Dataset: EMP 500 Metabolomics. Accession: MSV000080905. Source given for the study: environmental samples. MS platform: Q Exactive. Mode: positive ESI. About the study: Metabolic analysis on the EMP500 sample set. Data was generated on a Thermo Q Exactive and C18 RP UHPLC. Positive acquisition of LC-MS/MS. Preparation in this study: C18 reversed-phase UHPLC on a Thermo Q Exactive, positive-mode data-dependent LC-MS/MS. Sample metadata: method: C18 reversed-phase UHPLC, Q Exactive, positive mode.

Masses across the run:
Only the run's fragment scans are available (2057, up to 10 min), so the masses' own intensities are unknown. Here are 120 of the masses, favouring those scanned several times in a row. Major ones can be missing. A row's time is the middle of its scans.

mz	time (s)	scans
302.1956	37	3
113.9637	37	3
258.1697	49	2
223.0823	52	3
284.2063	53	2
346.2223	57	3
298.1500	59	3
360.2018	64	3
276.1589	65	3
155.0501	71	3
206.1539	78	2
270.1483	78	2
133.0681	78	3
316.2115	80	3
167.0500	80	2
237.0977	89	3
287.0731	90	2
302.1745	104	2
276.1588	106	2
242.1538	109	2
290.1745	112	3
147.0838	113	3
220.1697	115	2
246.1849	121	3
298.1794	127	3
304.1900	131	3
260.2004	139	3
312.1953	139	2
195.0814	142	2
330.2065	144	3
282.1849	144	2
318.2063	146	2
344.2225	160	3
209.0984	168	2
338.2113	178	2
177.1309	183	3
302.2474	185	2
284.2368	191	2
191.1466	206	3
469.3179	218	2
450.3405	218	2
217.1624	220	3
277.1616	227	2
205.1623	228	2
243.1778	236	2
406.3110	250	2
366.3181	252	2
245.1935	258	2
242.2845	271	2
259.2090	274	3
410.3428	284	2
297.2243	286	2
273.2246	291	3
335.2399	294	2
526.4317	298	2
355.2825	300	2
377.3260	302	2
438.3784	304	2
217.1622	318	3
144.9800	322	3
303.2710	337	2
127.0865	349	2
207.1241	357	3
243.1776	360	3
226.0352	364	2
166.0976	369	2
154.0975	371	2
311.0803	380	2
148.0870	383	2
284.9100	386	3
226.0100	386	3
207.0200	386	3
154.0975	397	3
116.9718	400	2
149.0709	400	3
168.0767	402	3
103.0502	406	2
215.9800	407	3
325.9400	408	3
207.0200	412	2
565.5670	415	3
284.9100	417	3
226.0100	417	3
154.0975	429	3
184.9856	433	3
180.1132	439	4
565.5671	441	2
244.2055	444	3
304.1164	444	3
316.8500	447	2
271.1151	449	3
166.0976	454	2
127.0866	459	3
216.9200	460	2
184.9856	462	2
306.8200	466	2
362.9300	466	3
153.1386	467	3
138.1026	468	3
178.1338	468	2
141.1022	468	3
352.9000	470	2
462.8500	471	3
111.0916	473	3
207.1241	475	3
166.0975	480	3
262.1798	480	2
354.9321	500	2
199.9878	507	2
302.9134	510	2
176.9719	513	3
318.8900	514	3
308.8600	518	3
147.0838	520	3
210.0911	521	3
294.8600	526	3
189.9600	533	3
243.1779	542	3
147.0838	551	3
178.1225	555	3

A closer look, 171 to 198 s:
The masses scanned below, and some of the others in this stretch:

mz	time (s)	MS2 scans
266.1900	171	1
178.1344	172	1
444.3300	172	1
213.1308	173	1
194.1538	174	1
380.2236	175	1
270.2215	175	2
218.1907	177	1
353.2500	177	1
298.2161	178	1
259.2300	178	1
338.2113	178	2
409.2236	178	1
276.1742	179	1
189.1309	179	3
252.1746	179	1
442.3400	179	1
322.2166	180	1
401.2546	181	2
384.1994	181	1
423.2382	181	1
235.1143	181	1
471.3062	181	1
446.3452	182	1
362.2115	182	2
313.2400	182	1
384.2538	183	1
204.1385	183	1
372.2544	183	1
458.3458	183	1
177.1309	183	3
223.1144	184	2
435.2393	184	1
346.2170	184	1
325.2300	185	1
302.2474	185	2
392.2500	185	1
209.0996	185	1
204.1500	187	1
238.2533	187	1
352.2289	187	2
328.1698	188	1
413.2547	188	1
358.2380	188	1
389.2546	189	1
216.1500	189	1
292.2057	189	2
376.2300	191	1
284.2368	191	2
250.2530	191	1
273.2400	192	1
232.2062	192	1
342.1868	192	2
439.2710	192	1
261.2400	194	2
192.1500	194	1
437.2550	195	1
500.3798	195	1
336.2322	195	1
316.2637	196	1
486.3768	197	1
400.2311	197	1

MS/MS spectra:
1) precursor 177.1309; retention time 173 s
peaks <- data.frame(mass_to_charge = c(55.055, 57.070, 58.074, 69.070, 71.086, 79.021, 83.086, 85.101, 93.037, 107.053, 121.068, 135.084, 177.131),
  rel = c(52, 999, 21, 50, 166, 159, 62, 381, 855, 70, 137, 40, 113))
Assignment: Ion C9H21OS+, likely [M+H]+ of C9H20OS; structure open.
Possible structures for C9H20OS [M+H]+ (probability):
  1-hydroxysulfanylnonane, CCCCCCCCCSO (23%)
  other (77%)
Assigned peaks:
  177.131: C9H21OS+ (precursor)
  135.084: C6H15OS+ (C3H6 lost)
  121.068: C5H13OS+ (C4H8 lost)
  107.053: C4H11OS+ (C5H10 lost)
  93.037: C3H9OS+ (C6H12 lost)
  85.101: C6H13+ (C3H8OS lost)
  83.086: C6H11+
  79.021: C2H7OS+ (C7H14 lost)
  71.086: C5H11+
  69.070: C5H9+
  57.070: C4H9+
  55.055: C4H7+

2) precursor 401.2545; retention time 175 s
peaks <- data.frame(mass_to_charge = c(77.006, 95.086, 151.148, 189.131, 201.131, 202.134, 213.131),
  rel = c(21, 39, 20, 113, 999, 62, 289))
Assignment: The ion at 201.131 would be the monomer if this is a proton-bound dimer. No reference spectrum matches. Candidate ion formulas, none certain: C22H41O2S2+, score 0.70. If C22H41O2S2+: fragment formulas: 213.131 C12H21OS+, 201.131 C11H21OS+, 189.131 C10H21OS+.

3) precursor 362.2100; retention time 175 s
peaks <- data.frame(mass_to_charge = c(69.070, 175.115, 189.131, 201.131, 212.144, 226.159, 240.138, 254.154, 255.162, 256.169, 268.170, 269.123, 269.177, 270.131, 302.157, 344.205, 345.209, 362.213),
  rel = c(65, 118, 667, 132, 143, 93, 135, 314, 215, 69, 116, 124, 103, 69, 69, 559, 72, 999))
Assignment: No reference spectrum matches. Formula: undetermined. By mass alone: 69.070 C5H9+.

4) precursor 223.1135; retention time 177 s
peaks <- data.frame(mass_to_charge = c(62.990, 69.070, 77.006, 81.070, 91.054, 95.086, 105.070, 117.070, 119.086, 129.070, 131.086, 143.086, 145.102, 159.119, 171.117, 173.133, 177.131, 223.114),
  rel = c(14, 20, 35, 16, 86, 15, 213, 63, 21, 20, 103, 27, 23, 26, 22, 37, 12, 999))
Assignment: Ion formula probably C11H20NaOS+. This ion alone may not settle the call.
Assigned peaks:
  223.114: C11H20NaOS+ (precursor)
  119.086: C9H11+
  105.070: C8H9+
  95.086: C7H11+
  91.054: C7H7+
  81.070: C6H9+
  77.006: C2H5OS+
  69.070: C5H9+
  62.990: CH3OS+

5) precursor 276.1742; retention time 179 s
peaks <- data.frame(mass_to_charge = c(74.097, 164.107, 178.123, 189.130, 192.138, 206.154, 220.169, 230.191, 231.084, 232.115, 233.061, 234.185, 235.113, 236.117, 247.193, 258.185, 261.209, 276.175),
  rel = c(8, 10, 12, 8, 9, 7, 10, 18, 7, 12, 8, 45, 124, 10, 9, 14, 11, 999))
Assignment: Ion formula C20H22N+; adduct and structure open. This scan alone may not settle the call.

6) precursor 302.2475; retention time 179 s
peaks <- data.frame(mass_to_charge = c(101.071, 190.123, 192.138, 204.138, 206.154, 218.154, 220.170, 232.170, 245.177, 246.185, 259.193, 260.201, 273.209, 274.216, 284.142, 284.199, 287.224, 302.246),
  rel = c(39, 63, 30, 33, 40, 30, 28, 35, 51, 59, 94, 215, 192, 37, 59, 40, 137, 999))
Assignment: Ion C20H32NO+, likely [M+H]+ of C20H31NO; structure open.
Assigned peaks:
  302.246: C20H32NO+ (precursor)
  287.224: C19H29NO+•
  274.216: C18H28NO+ (C2H4 lost)
  273.209: C18H27NO+•
  260.201: C17H26NO+ (C3H6 lost)
  259.193: C17H25NO+•
  246.185: C16H24NO+ (C4H8 lost)
  245.177: C16H23NO+•
  232.170: C15H22NO+ (C5H10 lost)
  220.170: C14H22NO+ (C6H10 lost)
  218.154: C14H20NO+ (C6H12 lost)
  206.154: C13H20NO+ (C7H12 lost)
  204.138: C13H18NO+ (C7H14 lost)
  192.138: C12H18NO+
  190.123: C12H16NO+

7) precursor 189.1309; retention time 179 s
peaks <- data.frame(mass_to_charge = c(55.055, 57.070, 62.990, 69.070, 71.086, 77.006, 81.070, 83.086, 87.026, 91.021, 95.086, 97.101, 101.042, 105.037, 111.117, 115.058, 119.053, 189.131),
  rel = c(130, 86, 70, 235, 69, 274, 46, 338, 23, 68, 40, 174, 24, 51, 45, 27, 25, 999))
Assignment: Ion C10H21OS+, likely [M+H]+ of C10H20OS; structure open.
Assigned peaks:
  189.131: C10H21OS+ (precursor)
  119.053: C5H11OS+ (C5H10 lost)
  115.058: C6H11S+ (C4H10O lost)
  111.117: C8H15+ (C2H6OS lost)
  105.037: C4H9OS+ (C6H12 lost)
  101.042: C5H9S+ (C5H12O lost)
  97.101: C7H13+ (C3H8OS lost)
  95.086: C7H11+
  91.021: C3H7OS+ (C7H14 lost)
  87.026: C4H7S+
  83.086: C6H11+
  81.070: C6H9+
  77.006: C2H5OS+
  71.086: C5H11+
  69.070: C5H9+
  62.990: CH3OS+
  57.070: C4H9+
  55.055: C4H7+

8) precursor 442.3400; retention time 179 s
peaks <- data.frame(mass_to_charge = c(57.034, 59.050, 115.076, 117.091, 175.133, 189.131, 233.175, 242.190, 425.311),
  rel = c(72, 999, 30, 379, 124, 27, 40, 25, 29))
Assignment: Likely PPG (7), CC(O)COC(C)COC(C)COC(C)COC(C)COC(C)COC(C)CO (C21H44O8, [M+NH4]+). Likely class: Organooxygen compounds.
Possible structures for C21H44O8 [M+NH4]+ (probability):
  PPG (7), CC(O)COC(C)COC(C)COC(C)COC(C)COC(C)COC(C)CO (85%)
  CC(O)COCC(C)OCC(C)OCC(C)OCC(C)OCC(C)OCC(C)O (3%)
  other (12%)
Assigned peaks:
  175.133: C9H19O3+
  117.091: C6H13O2+
  59.050: C3H7O+
  57.034: C3H5O+

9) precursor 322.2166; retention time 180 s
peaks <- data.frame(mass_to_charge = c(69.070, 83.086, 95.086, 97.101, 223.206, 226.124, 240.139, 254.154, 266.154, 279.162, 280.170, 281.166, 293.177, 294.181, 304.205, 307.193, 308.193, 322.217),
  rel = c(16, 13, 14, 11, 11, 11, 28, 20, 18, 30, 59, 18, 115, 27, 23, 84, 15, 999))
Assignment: Ion formula C22H28NO+; adduct and structure open.
Assigned peaks:
  322.217: C22H28NO+ (precursor)
  307.193: C21H25NO+•
  304.205: C22H26N+ (H2O lost)
  293.177: C20H23NO+•
  280.170: C19H22NO+ (C3H6 lost)
  279.162: C19H21NO+•
  266.154: C18H20NO+ (C4H8 lost)
  254.154: C17H20NO+ (C5H8 lost)
  240.139: C16H18NO+ (C6H10 lost)
  226.124: C15H16NO+ (C7H12 lost)
  97.101: C7H13+
  95.086: C7H11+
  83.086: C6H11+
  69.070: C5H9+

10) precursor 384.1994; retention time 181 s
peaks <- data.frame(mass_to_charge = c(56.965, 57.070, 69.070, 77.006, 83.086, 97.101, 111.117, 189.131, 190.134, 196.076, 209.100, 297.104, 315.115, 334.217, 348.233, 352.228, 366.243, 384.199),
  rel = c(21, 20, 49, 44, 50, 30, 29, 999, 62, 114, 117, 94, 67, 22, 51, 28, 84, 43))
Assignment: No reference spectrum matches. Candidate ion formulas, none certain: C23H30NO2S+, score 0.15. By mass alone: 83.086 C6H11+.

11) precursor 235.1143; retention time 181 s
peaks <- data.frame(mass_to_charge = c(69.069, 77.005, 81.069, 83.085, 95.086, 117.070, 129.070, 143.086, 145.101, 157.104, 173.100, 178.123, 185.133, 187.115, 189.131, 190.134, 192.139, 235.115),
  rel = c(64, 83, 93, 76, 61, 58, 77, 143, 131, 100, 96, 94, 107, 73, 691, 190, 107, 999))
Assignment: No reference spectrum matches. Formula: undetermined. By mass alone: 145.101 C11H13+, 143.086 C11H11+, 129.070 C10H9+, 117.070 C9H9+, 95.086 C7H11+, 83.085 C6H11+, 69.069 C5H9+.

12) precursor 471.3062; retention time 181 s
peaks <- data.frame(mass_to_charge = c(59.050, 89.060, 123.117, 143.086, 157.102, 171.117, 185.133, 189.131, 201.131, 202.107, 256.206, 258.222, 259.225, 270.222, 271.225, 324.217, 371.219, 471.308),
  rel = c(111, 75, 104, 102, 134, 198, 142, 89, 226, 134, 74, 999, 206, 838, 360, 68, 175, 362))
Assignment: Ion formula probably C24H43N2O7+. This scan alone may not settle the call.
Assigned peaks:
  471.308: C24H43N2O7+ (precursor)
  371.219: C18H31N2O6+
  324.217: C18H30NO4+
  258.222: C18H28N+
  256.206: C18H26N+
  202.107: C9H16NO4+
  185.133: C14H17+
  171.117: C13H15+
  157.102: C12H13+
  143.086: C11H11+
  123.117: C9H15+
  59.050: C3H7O+

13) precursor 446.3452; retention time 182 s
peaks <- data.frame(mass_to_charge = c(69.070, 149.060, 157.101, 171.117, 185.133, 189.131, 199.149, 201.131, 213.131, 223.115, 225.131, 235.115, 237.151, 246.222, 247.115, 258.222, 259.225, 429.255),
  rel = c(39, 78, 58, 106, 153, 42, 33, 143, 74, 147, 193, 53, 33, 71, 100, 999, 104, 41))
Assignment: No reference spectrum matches. Candidate ion formulas, none certain: C28H48NOS+, score 0.09. By mass alone: 171.117 C13H15+, 157.101 C12H13+.

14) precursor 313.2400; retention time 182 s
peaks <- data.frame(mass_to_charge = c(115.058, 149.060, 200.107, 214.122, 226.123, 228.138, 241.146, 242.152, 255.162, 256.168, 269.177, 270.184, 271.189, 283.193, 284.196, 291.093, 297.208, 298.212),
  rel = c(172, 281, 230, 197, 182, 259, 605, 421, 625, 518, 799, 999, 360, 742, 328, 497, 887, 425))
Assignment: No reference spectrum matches. Formula: undetermined.

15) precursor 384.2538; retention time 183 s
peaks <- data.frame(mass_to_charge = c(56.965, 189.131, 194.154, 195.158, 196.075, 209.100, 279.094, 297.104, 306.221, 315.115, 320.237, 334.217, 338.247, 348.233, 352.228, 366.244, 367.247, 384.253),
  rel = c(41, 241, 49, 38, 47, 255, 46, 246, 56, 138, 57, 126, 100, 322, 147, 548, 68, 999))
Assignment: Ion formula C24H34NO3+; adduct and structure open.
Assigned peaks:
  384.253: C24H34NO3+ (precursor)
  366.244: C24H32NO2+ (H2O lost)
  352.228: C23H30NO2+ (CH4O lost)
  348.233: C24H30NO+ (2 H2O lost)
  338.247: C23H32NO+ (CH2O2 lost)
  334.217: C23H28NO+
  320.237: C23H30N+ (CH2O2 + H2O lost)
  306.221: C22H28N+ (C2H6O3 lost)
  196.075: C13H10NO+
  194.154: C12H20NO+

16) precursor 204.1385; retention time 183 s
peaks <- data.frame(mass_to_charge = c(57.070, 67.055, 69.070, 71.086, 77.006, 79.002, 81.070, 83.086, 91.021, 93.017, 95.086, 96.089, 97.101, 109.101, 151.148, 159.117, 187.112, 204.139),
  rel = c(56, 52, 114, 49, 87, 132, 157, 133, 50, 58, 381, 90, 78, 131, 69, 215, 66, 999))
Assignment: Ion C13H18NO+, likely [M+H]+ of C13H17NO; structure open.
Assigned peaks:
  204.139: C13H18NO+ (precursor)
  187.112: C13H15O+ (NH3 lost)
  159.117: C12H15+ (CH3NO lost)
  109.101: C8H13+ (C5H5NO lost)
  97.101: C7H13+
  95.086: C7H11+
  83.086: C6H11+
  81.070: C6H9+
  71.086: C5H11+
  69.070: C5H9+
  67.055: C5H7+
  57.070: C4H9+

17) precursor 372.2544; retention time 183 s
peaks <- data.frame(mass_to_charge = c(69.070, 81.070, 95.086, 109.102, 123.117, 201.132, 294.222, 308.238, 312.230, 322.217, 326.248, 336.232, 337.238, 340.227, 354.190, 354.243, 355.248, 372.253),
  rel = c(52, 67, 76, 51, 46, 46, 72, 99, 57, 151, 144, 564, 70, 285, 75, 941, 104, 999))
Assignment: Ion C23H34NO3+, likely [M+H]+ of C23H33NO3; structure open.
Assigned peaks:
  372.253: C23H34NO3+ (precursor)
  354.243: C23H32NO2+ (H2O lost)
  340.227: C22H30NO2+ (CH4O lost)
  336.232: C23H30NO+ (2 H2O lost)
  326.248: C22H32NO+ (CH2O2 lost)
  322.217: C22H28NO+
  312.230: C21H30NO+ (C2H4O2 lost)
  308.238: C22H30N+ (CH2O2 + H2O lost)
  294.222: C21H28N+ (C2H6O3 lost)
  123.117: C9H15+
  109.102: C8H13+
  95.086: C7H11+
  81.070: C6H9+
  69.070: C5H9+

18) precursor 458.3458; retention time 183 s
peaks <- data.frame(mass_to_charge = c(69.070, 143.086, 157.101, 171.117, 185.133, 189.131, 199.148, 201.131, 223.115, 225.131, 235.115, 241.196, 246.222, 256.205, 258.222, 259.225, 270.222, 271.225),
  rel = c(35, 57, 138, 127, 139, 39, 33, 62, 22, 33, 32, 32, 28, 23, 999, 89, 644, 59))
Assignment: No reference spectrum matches. Candidate ion formulas, none certain: C29H48NOS+, score 0.09. By mass alone: 171.117 C13H15+, 157.101 C12H13+, 143.086 C11H11+.

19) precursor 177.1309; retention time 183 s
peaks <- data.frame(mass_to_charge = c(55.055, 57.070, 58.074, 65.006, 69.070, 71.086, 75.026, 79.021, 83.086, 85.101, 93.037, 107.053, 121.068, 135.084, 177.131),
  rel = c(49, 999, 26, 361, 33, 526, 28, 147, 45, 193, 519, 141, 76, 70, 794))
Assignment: Ion C9H21OS+, likely [M+H]+ of C9H20OS; structure open.
Possible structures for C9H20OS [M+H]+ (probability):
  1-hydroxysulfanylnonane, CCCCCCCCCSO (23%)
  other (77%)
Assigned peaks:
  177.131: C9H21OS+ (precursor)
  135.084: C6H15OS+ (C3H6 lost)
  121.068: C5H13OS+ (C4H8 lost)
  107.053: C4H11OS+ (C5H10 lost)
  93.037: C3H9OS+ (C6H12 lost)
  85.101: C6H13+ (C3H8OS lost)
  83.086: C6H11+
  79.021: C2H7OS+ (C7H14 lost)
  71.086: C5H11+
  65.006: CH5OS+
  57.070: C4H9+
  55.055: C4H7+

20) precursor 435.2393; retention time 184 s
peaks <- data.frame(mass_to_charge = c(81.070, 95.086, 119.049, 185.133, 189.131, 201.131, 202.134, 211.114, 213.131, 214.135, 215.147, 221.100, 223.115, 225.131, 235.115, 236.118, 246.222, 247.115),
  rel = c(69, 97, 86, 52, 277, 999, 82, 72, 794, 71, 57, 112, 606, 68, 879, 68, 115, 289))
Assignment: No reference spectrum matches. Formula: undetermined. By mass alone: 95.086 C7H11+, 81.070 C6H9+.

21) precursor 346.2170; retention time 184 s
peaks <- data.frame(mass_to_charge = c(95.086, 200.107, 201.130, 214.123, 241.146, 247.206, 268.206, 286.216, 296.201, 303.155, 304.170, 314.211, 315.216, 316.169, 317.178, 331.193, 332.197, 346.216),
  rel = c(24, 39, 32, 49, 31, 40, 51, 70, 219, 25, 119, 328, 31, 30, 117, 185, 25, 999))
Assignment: Ion formula probably C24H28NO+.
Assigned peaks:
  346.216: C24H28NO+ (precursor)
  331.193: C23H25NO+•
  317.178: C22H23NO+•
  316.169: C22H22NO+ (C2H6 lost)
  304.170: C21H22NO+ (C3H6 lost)
  296.201: C20H26NO+ (C4H2 lost)
  214.123: C14H16NO+
  200.107: C13H14NO+
  95.086: C7H11+

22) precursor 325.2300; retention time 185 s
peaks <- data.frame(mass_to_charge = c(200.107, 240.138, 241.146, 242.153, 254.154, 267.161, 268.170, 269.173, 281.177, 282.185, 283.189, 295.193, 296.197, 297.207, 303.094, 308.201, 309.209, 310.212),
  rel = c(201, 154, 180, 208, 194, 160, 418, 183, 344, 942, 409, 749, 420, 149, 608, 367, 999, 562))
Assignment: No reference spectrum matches. Formula: undetermined.

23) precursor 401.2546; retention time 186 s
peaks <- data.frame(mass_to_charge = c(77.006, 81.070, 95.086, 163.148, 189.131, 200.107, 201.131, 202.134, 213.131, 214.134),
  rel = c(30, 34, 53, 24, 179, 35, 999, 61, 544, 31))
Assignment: Ion formula probably C21H37O7+. This scan alone may not settle the call. Some main peaks are unassigned, so the spectrum may be mixed.

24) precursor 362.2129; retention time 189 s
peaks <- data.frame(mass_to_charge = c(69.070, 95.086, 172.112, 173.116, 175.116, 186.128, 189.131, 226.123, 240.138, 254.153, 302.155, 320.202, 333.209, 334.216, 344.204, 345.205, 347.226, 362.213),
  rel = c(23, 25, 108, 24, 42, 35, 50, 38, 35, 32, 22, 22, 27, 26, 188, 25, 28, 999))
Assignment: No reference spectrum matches. Candidate ion formulas, none certain: C19H33NNaO2S+, score 0.09. Mass differences fit H2O to 344.204, C2H2O to 320.202. By mass alone: 172.112 C12H14N+, 95.086 C7H11+, 69.070 C5H9+.

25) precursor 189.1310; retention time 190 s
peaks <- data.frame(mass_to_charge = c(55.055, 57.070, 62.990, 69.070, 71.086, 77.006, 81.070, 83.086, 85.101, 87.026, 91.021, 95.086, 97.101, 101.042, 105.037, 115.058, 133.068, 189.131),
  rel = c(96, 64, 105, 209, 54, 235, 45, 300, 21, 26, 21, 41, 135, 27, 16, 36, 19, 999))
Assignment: Ion C10H21OS+, likely [M+H]+ of C10H20OS; structure open.
Assigned peaks:
  189.131: C10H21OS+ (precursor)
  133.068: C6H13OS+ (C4H8 lost)
  115.058: C6H11S+ (C4H10O lost)
  105.037: C4H9OS+ (C6H12 lost)
  101.042: C5H9S+ (C5H12O lost)
  97.101: C7H13+ (C3H8OS lost)
  95.086: C7H11+
  91.021: C3H7OS+ (C7H14 lost)
  87.026: C4H7S+
  85.101: C6H13+
  83.086: C6H11+
  81.070: C6H9+
  77.006: C2H5OS+
  71.086: C5H11+
  69.070: C5H9+
  62.990: CH3OS+
  57.070: C4H9+
  55.055: C4H7+

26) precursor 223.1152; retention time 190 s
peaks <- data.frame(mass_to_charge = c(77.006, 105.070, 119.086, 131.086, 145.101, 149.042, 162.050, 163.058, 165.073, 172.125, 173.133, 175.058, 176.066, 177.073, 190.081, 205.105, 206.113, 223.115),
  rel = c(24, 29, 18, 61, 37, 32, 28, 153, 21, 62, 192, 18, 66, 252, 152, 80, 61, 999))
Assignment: Ion C13H19OS+, likely [M+H]+ of C13H18OS; structure open.
Assigned peaks:
  223.115: C13H19OS+ (precursor)
  206.113: C13H18S+•
  205.105: C13H17S+ (H2O lost)
  190.081: C12H14S+•
  177.073: C11H13S+ (C2H6O lost)
  176.066: C11H12S+•
  175.058: C11H11S+
  173.133: C13H17+ (H2OS lost)
  172.125: C13H16+•
  165.073: C10H13S+ (C3H6O lost)
  163.058: C10H11S+ (C3H8O lost)
  162.050: C10H10S+•
  149.042: C9H9S+ (C4H10O lost)
  145.101: C11H13+ (C2H6OS lost)
  131.086: C10H11+ (C3H8OS lost)
  119.086: C9H11+
  105.070: C8H9+
  77.006: C2H5OS+

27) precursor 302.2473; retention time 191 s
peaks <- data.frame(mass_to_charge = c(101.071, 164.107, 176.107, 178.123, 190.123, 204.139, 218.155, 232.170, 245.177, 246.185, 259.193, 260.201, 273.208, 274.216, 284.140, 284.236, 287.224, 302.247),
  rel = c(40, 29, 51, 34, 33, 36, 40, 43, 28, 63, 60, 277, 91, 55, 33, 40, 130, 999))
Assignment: Ion formula C20H32NO+; adduct and structure open.
Assigned peaks:
  302.247: C20H32NO+ (precursor)
  287.224: C19H29NO+•
  284.236: C20H30N+ (H2O lost)
  274.216: C18H28NO+ (C2H4 lost)
  273.208: C18H27NO+•
  260.201: C17H26NO+ (C3H6 lost)
  259.193: C17H25NO+•
  246.185: C16H24NO+ (C4H8 lost)
  245.177: C16H23NO+•
  232.170: C15H22NO+ (C5H10 lost)
  218.155: C14H20NO+ (C6H12 lost)
  204.139: C13H18NO+ (C7H14 lost)
  190.123: C12H16NO+
  178.123: C11H16NO+
  176.107: C11H14NO+
  164.107: C10H14NO+

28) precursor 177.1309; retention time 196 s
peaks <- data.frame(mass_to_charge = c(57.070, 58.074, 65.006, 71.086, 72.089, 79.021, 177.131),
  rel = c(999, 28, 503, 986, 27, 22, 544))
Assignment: Ion C9H21OS+, likely [M+H]+ of C9H20OS; structure open.
Assigned peaks:
  177.131: C9H21OS+ (precursor)
  71.086: C5H11+
  65.006: CH5OS+
  57.070: C4H9+

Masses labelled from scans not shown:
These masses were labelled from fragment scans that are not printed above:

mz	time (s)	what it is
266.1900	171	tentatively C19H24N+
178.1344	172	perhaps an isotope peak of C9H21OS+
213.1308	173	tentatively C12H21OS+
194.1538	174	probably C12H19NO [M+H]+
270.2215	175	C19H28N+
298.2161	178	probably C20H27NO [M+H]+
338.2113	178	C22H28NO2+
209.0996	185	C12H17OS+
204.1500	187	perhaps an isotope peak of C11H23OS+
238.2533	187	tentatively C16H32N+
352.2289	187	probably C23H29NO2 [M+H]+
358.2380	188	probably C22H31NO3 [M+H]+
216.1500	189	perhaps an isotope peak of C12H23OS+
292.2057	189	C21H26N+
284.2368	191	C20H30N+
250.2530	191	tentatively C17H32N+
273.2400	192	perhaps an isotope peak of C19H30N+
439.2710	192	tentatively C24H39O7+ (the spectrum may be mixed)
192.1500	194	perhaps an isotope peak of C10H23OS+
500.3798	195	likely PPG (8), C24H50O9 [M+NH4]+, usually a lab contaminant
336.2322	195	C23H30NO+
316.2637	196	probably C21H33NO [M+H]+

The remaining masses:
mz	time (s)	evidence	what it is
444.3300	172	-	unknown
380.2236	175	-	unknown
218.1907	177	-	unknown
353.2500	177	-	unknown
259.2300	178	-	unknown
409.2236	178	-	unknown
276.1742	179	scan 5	probably C20H22N+
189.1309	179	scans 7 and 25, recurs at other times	probably C10H20OS [M+H]+ (perhaps background, or a peak's tail)
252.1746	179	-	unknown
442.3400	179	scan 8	likely PPG (7), C21H44O8 [M+NH4]+, usually a lab contaminant
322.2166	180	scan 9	C22H28NO+
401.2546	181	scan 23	tentatively C21H37O7+ (the spectrum may be mixed)
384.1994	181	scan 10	unknown
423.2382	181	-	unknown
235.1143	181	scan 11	unknown
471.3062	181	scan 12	tentatively C24H43N2O7+
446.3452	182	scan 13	unknown
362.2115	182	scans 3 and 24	unknown
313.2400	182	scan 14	unknown
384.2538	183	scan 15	C24H34NO3+
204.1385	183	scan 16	probably C13H17NO [M+H]+
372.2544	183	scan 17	probably C23H33NO3 [M+H]+
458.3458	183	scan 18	unknown
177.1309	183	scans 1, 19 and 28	probably C9H20OS [M+H]+
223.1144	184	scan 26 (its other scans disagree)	probably C13H18OS [M+H]+
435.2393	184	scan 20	unknown
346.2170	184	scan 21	tentatively C24H28NO+
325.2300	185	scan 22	unknown
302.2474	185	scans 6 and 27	probably C20H31NO [M+H]+
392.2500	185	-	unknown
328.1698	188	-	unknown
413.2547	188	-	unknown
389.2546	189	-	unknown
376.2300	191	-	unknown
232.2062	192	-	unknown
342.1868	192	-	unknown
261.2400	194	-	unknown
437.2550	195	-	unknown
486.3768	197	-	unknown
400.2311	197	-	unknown